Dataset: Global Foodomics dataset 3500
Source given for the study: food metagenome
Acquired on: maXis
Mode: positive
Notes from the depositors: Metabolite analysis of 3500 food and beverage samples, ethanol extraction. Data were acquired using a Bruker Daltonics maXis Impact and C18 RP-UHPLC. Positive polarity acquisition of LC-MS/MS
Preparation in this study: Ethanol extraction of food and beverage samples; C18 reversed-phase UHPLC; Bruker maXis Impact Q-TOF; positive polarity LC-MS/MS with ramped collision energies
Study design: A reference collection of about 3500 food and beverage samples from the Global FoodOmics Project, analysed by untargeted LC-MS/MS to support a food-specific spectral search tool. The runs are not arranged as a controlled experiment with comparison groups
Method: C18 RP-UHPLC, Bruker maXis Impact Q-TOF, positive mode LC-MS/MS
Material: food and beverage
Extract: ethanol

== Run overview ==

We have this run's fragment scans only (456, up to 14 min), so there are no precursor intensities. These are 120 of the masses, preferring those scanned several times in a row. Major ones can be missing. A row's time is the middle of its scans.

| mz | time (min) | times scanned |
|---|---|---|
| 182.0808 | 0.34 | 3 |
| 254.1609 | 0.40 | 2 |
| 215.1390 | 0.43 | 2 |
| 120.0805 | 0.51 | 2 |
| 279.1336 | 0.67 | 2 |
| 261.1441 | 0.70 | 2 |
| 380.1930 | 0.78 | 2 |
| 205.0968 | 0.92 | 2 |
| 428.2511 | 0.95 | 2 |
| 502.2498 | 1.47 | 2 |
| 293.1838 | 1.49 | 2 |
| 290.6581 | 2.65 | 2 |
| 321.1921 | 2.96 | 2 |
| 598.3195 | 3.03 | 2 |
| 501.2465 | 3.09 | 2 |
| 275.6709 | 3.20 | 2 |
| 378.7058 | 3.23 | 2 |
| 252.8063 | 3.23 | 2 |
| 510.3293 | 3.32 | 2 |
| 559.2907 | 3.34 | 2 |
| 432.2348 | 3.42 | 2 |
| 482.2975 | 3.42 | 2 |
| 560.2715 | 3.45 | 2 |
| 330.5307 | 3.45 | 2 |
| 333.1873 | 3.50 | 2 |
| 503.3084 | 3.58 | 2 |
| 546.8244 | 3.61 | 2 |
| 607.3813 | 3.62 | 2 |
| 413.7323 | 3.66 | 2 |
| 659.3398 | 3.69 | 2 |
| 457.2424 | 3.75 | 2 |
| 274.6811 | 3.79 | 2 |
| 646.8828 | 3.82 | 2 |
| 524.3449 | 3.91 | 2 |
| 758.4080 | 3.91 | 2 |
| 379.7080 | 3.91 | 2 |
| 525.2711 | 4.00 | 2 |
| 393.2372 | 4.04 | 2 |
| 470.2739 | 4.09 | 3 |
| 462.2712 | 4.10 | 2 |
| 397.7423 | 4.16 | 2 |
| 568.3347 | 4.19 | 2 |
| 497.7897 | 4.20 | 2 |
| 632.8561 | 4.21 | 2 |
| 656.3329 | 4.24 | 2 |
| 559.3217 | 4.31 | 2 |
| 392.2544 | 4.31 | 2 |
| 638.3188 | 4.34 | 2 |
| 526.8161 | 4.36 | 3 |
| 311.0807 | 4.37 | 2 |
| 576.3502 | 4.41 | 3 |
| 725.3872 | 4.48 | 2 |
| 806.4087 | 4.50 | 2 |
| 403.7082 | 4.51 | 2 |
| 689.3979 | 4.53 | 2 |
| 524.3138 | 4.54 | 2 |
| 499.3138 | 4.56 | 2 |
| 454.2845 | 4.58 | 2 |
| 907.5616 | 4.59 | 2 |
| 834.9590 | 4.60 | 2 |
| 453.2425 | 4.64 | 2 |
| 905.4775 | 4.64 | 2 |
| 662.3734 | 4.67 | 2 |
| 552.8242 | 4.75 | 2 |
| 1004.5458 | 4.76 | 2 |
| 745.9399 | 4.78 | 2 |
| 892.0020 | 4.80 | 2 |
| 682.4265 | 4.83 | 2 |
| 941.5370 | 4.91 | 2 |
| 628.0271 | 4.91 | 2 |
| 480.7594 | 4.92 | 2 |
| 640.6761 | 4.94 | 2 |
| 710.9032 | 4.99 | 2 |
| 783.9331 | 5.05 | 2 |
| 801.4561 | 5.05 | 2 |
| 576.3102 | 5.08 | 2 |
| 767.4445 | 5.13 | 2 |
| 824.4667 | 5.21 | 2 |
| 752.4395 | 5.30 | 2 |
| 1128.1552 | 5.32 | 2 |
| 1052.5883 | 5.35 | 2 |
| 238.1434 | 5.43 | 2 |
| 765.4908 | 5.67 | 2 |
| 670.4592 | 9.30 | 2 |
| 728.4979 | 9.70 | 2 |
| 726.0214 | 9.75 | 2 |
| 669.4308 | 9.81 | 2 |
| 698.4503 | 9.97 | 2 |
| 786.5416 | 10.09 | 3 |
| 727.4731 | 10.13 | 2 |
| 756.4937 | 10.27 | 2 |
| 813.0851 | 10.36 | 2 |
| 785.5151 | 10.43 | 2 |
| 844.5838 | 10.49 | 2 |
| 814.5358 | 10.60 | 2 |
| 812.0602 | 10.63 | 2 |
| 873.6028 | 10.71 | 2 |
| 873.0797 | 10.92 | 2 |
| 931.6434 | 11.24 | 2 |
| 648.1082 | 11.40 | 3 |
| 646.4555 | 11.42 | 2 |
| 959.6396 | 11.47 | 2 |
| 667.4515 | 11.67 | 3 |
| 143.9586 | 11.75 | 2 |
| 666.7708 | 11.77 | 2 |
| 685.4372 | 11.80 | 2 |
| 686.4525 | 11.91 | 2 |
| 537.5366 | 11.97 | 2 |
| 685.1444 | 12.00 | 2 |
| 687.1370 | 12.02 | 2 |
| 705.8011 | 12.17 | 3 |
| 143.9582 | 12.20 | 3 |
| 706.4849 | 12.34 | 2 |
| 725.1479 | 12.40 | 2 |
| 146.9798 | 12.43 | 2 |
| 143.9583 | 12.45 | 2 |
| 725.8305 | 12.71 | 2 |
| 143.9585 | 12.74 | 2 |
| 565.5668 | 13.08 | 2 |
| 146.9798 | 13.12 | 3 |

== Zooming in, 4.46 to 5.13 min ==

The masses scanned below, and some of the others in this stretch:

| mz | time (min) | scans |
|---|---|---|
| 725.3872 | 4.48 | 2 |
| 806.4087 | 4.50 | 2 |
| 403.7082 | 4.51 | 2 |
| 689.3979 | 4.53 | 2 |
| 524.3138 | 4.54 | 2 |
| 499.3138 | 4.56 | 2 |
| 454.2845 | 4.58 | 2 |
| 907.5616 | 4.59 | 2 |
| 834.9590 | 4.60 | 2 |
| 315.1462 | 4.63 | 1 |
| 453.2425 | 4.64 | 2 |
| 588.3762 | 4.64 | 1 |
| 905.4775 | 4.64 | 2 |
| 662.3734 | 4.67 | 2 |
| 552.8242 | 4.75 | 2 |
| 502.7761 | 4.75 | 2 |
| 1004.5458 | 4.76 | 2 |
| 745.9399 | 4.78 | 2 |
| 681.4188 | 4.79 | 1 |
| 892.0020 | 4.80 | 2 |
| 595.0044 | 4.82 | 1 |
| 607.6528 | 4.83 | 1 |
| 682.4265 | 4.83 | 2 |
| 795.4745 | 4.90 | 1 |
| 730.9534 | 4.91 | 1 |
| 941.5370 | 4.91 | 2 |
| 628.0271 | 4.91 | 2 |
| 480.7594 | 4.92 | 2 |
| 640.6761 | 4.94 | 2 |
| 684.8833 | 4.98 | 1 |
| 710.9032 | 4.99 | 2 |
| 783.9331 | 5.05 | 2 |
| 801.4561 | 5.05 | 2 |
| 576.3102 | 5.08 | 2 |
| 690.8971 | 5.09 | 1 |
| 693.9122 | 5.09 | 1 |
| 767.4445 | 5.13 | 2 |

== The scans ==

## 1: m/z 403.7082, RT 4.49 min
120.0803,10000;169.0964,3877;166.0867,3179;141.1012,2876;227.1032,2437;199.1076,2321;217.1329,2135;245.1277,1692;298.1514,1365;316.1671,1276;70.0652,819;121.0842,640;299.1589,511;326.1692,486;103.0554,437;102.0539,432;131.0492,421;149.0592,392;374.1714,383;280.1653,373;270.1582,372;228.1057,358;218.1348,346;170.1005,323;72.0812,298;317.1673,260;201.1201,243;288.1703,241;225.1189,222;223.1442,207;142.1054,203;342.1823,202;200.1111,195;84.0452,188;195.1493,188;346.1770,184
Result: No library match. No confident formula. Small ions: 120.0803 C8H10N+, 70.0652 C4H8N+. Commonly read as 120.0803 (phenylalanine immonium), though other structures fit.

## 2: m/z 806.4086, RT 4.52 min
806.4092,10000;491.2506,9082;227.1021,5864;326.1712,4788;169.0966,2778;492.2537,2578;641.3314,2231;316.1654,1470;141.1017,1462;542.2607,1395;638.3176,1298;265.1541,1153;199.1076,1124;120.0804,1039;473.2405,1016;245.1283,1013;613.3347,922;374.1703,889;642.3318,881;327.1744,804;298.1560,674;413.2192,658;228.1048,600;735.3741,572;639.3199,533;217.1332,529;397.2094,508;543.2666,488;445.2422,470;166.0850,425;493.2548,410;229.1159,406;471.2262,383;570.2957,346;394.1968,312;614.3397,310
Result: Likely CC(N)C(=O)N1CCCC1C(=O)NC(Cc1ccccc1)C(=O)N1CCCC1C(=O)NC(CCC(=O)O)C(=O)NC(C(=O)NC(Cc1ccccc1)C(=O)O)C(C)C or a close isomer (C41H55N7O10, [M+H]+). Likely class: Carboxylic acids and derivatives.
Peaks: 120.0804 = C8H10N+ | 141.1017 = C7H13N2O+ | 166.0850 = C9H12NO2+ | 169.0966 = C8H13N2O2+ | 199.1076 = C9H15N2O3+ | 217.1332 = C13H17N2O+ | 245.1283 = C14H17N2O2+ | 265.1541 = C14H21N2O3+ | 316.1654 = C17H22N3O3+ | 397.2094 = C23H29N2O4+ | 471.2262 = C29H31N2O4+ | 806.4092 = precursor

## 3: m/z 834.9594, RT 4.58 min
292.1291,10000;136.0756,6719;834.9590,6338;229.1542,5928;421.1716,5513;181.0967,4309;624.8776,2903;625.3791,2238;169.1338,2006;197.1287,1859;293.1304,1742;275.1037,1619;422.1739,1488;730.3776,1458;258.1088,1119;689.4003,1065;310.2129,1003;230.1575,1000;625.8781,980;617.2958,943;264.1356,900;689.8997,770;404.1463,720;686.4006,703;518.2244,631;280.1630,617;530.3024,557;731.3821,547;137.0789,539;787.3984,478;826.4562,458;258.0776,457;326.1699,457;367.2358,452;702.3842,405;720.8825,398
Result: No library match. No confident formula. Small ions: 169.1338 C9H17N2O+, 136.0756 C8H10NO+. Commonly read as 136.0756 (tyrosine immonium), though other structures fit.

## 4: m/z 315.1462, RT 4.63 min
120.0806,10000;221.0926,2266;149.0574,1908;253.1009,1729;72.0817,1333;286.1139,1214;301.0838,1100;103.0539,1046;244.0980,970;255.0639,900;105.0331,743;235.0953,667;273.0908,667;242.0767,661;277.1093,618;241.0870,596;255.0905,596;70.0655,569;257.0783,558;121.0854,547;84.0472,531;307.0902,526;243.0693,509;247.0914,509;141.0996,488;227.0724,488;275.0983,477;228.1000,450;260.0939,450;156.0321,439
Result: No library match. Candidate ion formulas, none certain: C16H19N4O3+, score 0.11. Small ions: 120.0806 C8H10N+, 103.0539 C8H7+, 70.0655 C4H8N+. Commonly read as 120.0806 (phenylalanine immonium), though other structures fit.

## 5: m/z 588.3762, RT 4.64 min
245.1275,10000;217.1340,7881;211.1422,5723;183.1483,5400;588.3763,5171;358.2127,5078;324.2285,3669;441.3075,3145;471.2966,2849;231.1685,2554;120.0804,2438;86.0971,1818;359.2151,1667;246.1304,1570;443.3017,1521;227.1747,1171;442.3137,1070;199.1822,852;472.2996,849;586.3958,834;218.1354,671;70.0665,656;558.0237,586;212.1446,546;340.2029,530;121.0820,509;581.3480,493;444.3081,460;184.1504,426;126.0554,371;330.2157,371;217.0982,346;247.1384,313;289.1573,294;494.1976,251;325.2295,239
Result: Likely formula C31H49N5O6 ([M+H]+, ion C31H50N5O6+). Likely class: Polypeptides.
Peaks: 86.0971 = C5H12N+ | 120.0804 = C8H10N+ | 183.1483 = C10H19N2O+ | 217.1340 = C13H17N2O+ | 227.1747 = C12H23N2O2+ | 231.1685 = C11H23N2O3+ | 245.1275 = C14H17N2O2+ | 471.2966 = C26H39N4O4+ | 588.3763 = precursor
Possible structures for C31H49N5O6 [M+H]+ (probability): CCC(C)C(NC(=O)C(NC(=O)C1CCCN1C(=O)C(N)Cc1ccccc1)C(C)CC)C(=O)NC(C(=O)O)C(C)C: 0.15 | CCC(C)C(NC(=O)C1CCCN1C(=O)C(N)Cc1ccccc1)C(=O)NC(CC(C)C)C(=O)NC(C(=O)O)C(C)C: 0.04 | not listed: 0.81

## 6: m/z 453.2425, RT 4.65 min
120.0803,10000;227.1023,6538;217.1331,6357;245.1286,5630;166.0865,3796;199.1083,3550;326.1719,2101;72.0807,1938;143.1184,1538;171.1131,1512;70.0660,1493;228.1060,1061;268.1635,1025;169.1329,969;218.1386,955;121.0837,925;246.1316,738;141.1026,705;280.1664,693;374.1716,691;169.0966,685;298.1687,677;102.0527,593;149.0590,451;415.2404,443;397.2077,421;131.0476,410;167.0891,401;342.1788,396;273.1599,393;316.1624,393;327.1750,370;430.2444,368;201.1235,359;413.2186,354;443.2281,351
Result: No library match. No confident formula. Small ions: 166.0865 C9H12NO2+, 141.1026 C7H13N2O+, 120.0803 C8H10N+, 72.0807 C4H10N+. Commonly read as 120.0803 (phenylalanine immonium), though other structures fit.

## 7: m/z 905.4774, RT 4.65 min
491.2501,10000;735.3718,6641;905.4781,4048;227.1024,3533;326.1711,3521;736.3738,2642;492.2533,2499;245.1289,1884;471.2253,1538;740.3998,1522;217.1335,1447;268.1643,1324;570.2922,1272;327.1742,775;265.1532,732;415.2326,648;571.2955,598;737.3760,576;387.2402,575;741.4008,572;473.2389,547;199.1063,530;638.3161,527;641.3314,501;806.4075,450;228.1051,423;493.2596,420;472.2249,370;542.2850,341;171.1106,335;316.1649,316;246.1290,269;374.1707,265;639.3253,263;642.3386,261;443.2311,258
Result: Likely CC(NC(=O)C(N)C(C)C)C(=O)N1CCCC1C(=O)NC(Cc1ccccc1)C(=O)N1CCCC1C(=O)NC(CCC(=O)O)C(=O)NC(C(=O)NC(Cc1ccccc1)C(=O)O)C(C)C or a close isomer (C46H64N8O11, [M+H]+). Likely class: Carboxylic acids and derivatives.
Peaks: 199.1063 = C9H15N2O3+ | 217.1335 = C13H17N2O+ | 245.1289 = C14H17N2O2+ | 265.1532 = C14H21N2O3+ | 268.1643 = C13H22N3O3+ | 806.4075 = C41H56N7O10+ | 905.4781 = precursor

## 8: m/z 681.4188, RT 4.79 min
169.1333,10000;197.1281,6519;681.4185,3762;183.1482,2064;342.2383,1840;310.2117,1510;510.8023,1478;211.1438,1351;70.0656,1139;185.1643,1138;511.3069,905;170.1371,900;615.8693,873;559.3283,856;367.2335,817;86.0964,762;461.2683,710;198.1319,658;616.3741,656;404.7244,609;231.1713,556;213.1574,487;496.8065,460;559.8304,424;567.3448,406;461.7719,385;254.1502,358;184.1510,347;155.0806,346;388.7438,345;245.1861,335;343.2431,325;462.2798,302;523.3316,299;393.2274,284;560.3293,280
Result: Ion formula probably C33H57N6O9+.
Peaks: 70.0656 = C4H8N+ | 86.0964 = C5H12N+ | 169.1333 = C9H17N2O+ | 183.1482 = C10H19N2O+ | 185.1643 = C10H21N2O+ | 197.1281 = C10H17N2O2+ | 211.1438 = C11H19N2O2+ | 310.2117 = C16H28N3O3+ | 342.2383 = C17H32N3O4+ | 367.2335 = C18H31N4O4+ | 511.3069 = C20H43N6O9+ | 559.3283 = C26H47N4O9+ | 567.3448 = C27H47N6O7+ | 681.4185 = precursor

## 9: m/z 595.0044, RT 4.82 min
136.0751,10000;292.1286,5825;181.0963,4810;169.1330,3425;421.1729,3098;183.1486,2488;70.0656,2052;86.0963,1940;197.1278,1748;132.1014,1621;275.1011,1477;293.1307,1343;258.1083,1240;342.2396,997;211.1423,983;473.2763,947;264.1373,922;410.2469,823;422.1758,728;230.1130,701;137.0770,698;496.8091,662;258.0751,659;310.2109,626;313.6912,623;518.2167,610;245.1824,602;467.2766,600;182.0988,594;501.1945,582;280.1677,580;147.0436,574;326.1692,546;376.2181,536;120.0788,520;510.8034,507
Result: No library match. No confident formula. Small ions: 86.0963 C5H12N+, 70.0656 C4H8N+. Commonly read as 86.0963 (leucine or isoleucine immonium), 70.0656 (proline immonium), though other structures fit.

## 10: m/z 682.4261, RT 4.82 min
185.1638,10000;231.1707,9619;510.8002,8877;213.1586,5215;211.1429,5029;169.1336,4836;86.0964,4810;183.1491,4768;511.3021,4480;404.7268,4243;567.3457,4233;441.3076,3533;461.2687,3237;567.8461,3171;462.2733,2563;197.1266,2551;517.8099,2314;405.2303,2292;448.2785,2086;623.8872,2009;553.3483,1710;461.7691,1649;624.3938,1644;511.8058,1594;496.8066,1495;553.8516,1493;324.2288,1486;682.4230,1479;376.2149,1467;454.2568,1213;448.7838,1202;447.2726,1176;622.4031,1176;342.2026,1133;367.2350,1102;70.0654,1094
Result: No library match. No confident formula. Precursor loses C2H4O2 to 622.4031. Small ions: 169.1336 C9H17N2O+, 86.0964 C5H12N+, 70.0654 C4H8N+. Commonly read as 86.0964 (leucine or isoleucine immonium), though other structures fit.

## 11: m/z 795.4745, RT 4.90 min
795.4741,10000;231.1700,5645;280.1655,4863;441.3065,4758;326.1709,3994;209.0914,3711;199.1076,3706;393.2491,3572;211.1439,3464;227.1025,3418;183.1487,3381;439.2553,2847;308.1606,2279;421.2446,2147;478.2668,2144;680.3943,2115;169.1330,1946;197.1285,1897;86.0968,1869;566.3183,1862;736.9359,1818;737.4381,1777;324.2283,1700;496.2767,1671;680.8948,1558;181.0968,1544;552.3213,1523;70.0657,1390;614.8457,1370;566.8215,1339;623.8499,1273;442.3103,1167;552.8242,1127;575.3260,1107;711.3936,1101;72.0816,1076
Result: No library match. No confident formula. Small ions: 86.0968 C5H12N+, 70.0657 C4H8N+. Commonly read as 86.0968 (leucine or isoleucine immonium), 70.0657 (proline immonium), though other structures fit.

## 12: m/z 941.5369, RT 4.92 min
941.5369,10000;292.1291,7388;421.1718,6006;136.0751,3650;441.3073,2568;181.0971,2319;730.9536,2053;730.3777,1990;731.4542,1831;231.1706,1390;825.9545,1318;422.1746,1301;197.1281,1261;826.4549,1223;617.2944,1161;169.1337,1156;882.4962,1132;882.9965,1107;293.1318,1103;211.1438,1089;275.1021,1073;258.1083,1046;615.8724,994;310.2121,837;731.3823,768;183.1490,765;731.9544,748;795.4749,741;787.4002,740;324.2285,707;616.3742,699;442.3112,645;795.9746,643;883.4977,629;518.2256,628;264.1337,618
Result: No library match. No confident formula. Precursor loses C6H10O4 to 795.4749. Small ions: 169.1337 C9H17N2O+.

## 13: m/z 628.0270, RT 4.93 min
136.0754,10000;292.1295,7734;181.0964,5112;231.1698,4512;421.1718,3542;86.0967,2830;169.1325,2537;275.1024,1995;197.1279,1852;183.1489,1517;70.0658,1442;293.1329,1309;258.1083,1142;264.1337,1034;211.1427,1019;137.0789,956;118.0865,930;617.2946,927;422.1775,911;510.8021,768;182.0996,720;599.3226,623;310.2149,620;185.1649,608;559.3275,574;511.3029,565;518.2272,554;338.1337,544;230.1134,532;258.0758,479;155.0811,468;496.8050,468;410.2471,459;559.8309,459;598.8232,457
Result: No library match. No confident formula. Small ions: 136.0754 C8H10NO+, 118.0865 C5H12NO2+, 86.0967 C5H12N+, 70.0658 C4H8N+. Commonly read as 136.0754 (tyrosine immonium), 86.0967 (leucine or isoleucine immonium), though other structures fit.

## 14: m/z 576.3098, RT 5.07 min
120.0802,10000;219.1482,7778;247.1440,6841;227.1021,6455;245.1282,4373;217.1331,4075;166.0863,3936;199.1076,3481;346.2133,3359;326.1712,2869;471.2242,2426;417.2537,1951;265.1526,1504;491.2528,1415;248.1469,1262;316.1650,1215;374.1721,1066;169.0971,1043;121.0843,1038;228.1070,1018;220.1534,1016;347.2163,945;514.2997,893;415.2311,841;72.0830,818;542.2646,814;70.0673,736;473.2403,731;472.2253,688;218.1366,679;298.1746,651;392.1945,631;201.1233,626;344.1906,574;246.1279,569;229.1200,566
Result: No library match. No confident formula. Small ions: 166.0863 C9H12NO2+, 120.0802 C8H10N+. Commonly read as 120.0802 (phenylalanine immonium), though other structures fit.

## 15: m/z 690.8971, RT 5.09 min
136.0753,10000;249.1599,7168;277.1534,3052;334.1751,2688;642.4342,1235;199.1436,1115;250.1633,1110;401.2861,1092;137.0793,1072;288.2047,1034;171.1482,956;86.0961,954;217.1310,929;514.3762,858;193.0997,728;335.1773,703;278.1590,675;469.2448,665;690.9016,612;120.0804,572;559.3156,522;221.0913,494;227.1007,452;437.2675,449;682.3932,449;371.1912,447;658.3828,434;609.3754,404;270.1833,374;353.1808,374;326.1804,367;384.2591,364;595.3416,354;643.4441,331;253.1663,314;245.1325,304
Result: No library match. No confident formula. Small ions: 120.0804 C8H10N+, 86.0961 C5H12N+.

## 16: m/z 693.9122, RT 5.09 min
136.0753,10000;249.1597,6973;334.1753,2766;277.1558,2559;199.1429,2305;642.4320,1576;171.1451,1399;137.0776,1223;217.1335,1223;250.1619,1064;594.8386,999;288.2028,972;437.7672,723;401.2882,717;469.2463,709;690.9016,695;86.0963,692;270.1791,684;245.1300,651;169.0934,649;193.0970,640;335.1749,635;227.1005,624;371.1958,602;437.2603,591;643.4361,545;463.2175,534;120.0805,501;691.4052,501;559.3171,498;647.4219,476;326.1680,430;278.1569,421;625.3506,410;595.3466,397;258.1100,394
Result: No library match. No confident formula. Small ions: 136.0753 C8H10NO+, 120.0805 C8H10N+, 86.0963 C5H12N+. Commonly read as 136.0753 (tyrosine immonium), though other structures fit.

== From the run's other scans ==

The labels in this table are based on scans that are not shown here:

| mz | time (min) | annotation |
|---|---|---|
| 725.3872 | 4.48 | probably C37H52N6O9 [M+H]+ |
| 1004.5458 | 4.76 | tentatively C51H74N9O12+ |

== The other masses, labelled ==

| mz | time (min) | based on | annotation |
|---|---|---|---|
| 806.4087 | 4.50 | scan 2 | likely CC(N)C(=O)N1CCCC1C(=O)NC(Cc1ccccc1)C(=O)N1CCCC1C(=O)NC(CCC(=O)O)C(=O)NC(C(=O)NC(Cc1ccccc1)C(=O)O)C(C)C or an isomer, C41H55N7O10 [M+H]+ |
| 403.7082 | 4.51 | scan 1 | not assigned |
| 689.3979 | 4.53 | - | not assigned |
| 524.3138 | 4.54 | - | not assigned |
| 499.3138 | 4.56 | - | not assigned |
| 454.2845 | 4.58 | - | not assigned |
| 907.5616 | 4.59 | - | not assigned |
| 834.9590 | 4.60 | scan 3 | not assigned |
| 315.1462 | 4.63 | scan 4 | not assigned |
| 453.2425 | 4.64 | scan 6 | not assigned |
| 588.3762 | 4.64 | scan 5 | probably C31H49N5O6 [M+H]+ |
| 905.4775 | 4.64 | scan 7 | likely CC(NC(=O)C(N)C(C)C)C(=O)N1CCCC1C(=O)NC(Cc1ccccc1)C(=O)N1CCCC1C(=O)NC(CCC(=O)O)C(=O)NC(C(=O)NC(Cc1ccccc1)C(=O)O)C(C)C or an isomer, C46H64N8O11 [M+H]+ |
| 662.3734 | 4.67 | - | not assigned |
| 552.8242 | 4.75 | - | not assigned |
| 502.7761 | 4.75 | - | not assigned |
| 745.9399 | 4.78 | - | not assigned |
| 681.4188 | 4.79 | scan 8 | tentatively C33H57N6O9+ |
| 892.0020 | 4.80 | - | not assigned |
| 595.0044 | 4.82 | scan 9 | not assigned |
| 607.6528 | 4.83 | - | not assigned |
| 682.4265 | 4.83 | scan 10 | not assigned |
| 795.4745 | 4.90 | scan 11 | not assigned |
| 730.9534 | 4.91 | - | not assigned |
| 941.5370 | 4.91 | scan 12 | not assigned |
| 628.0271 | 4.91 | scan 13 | not assigned |
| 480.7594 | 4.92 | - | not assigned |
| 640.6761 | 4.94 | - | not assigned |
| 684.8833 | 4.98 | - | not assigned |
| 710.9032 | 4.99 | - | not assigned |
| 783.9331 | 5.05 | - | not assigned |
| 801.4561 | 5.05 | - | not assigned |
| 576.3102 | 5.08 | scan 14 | not assigned |
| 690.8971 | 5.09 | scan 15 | not assigned |
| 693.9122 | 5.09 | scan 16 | not assigned |
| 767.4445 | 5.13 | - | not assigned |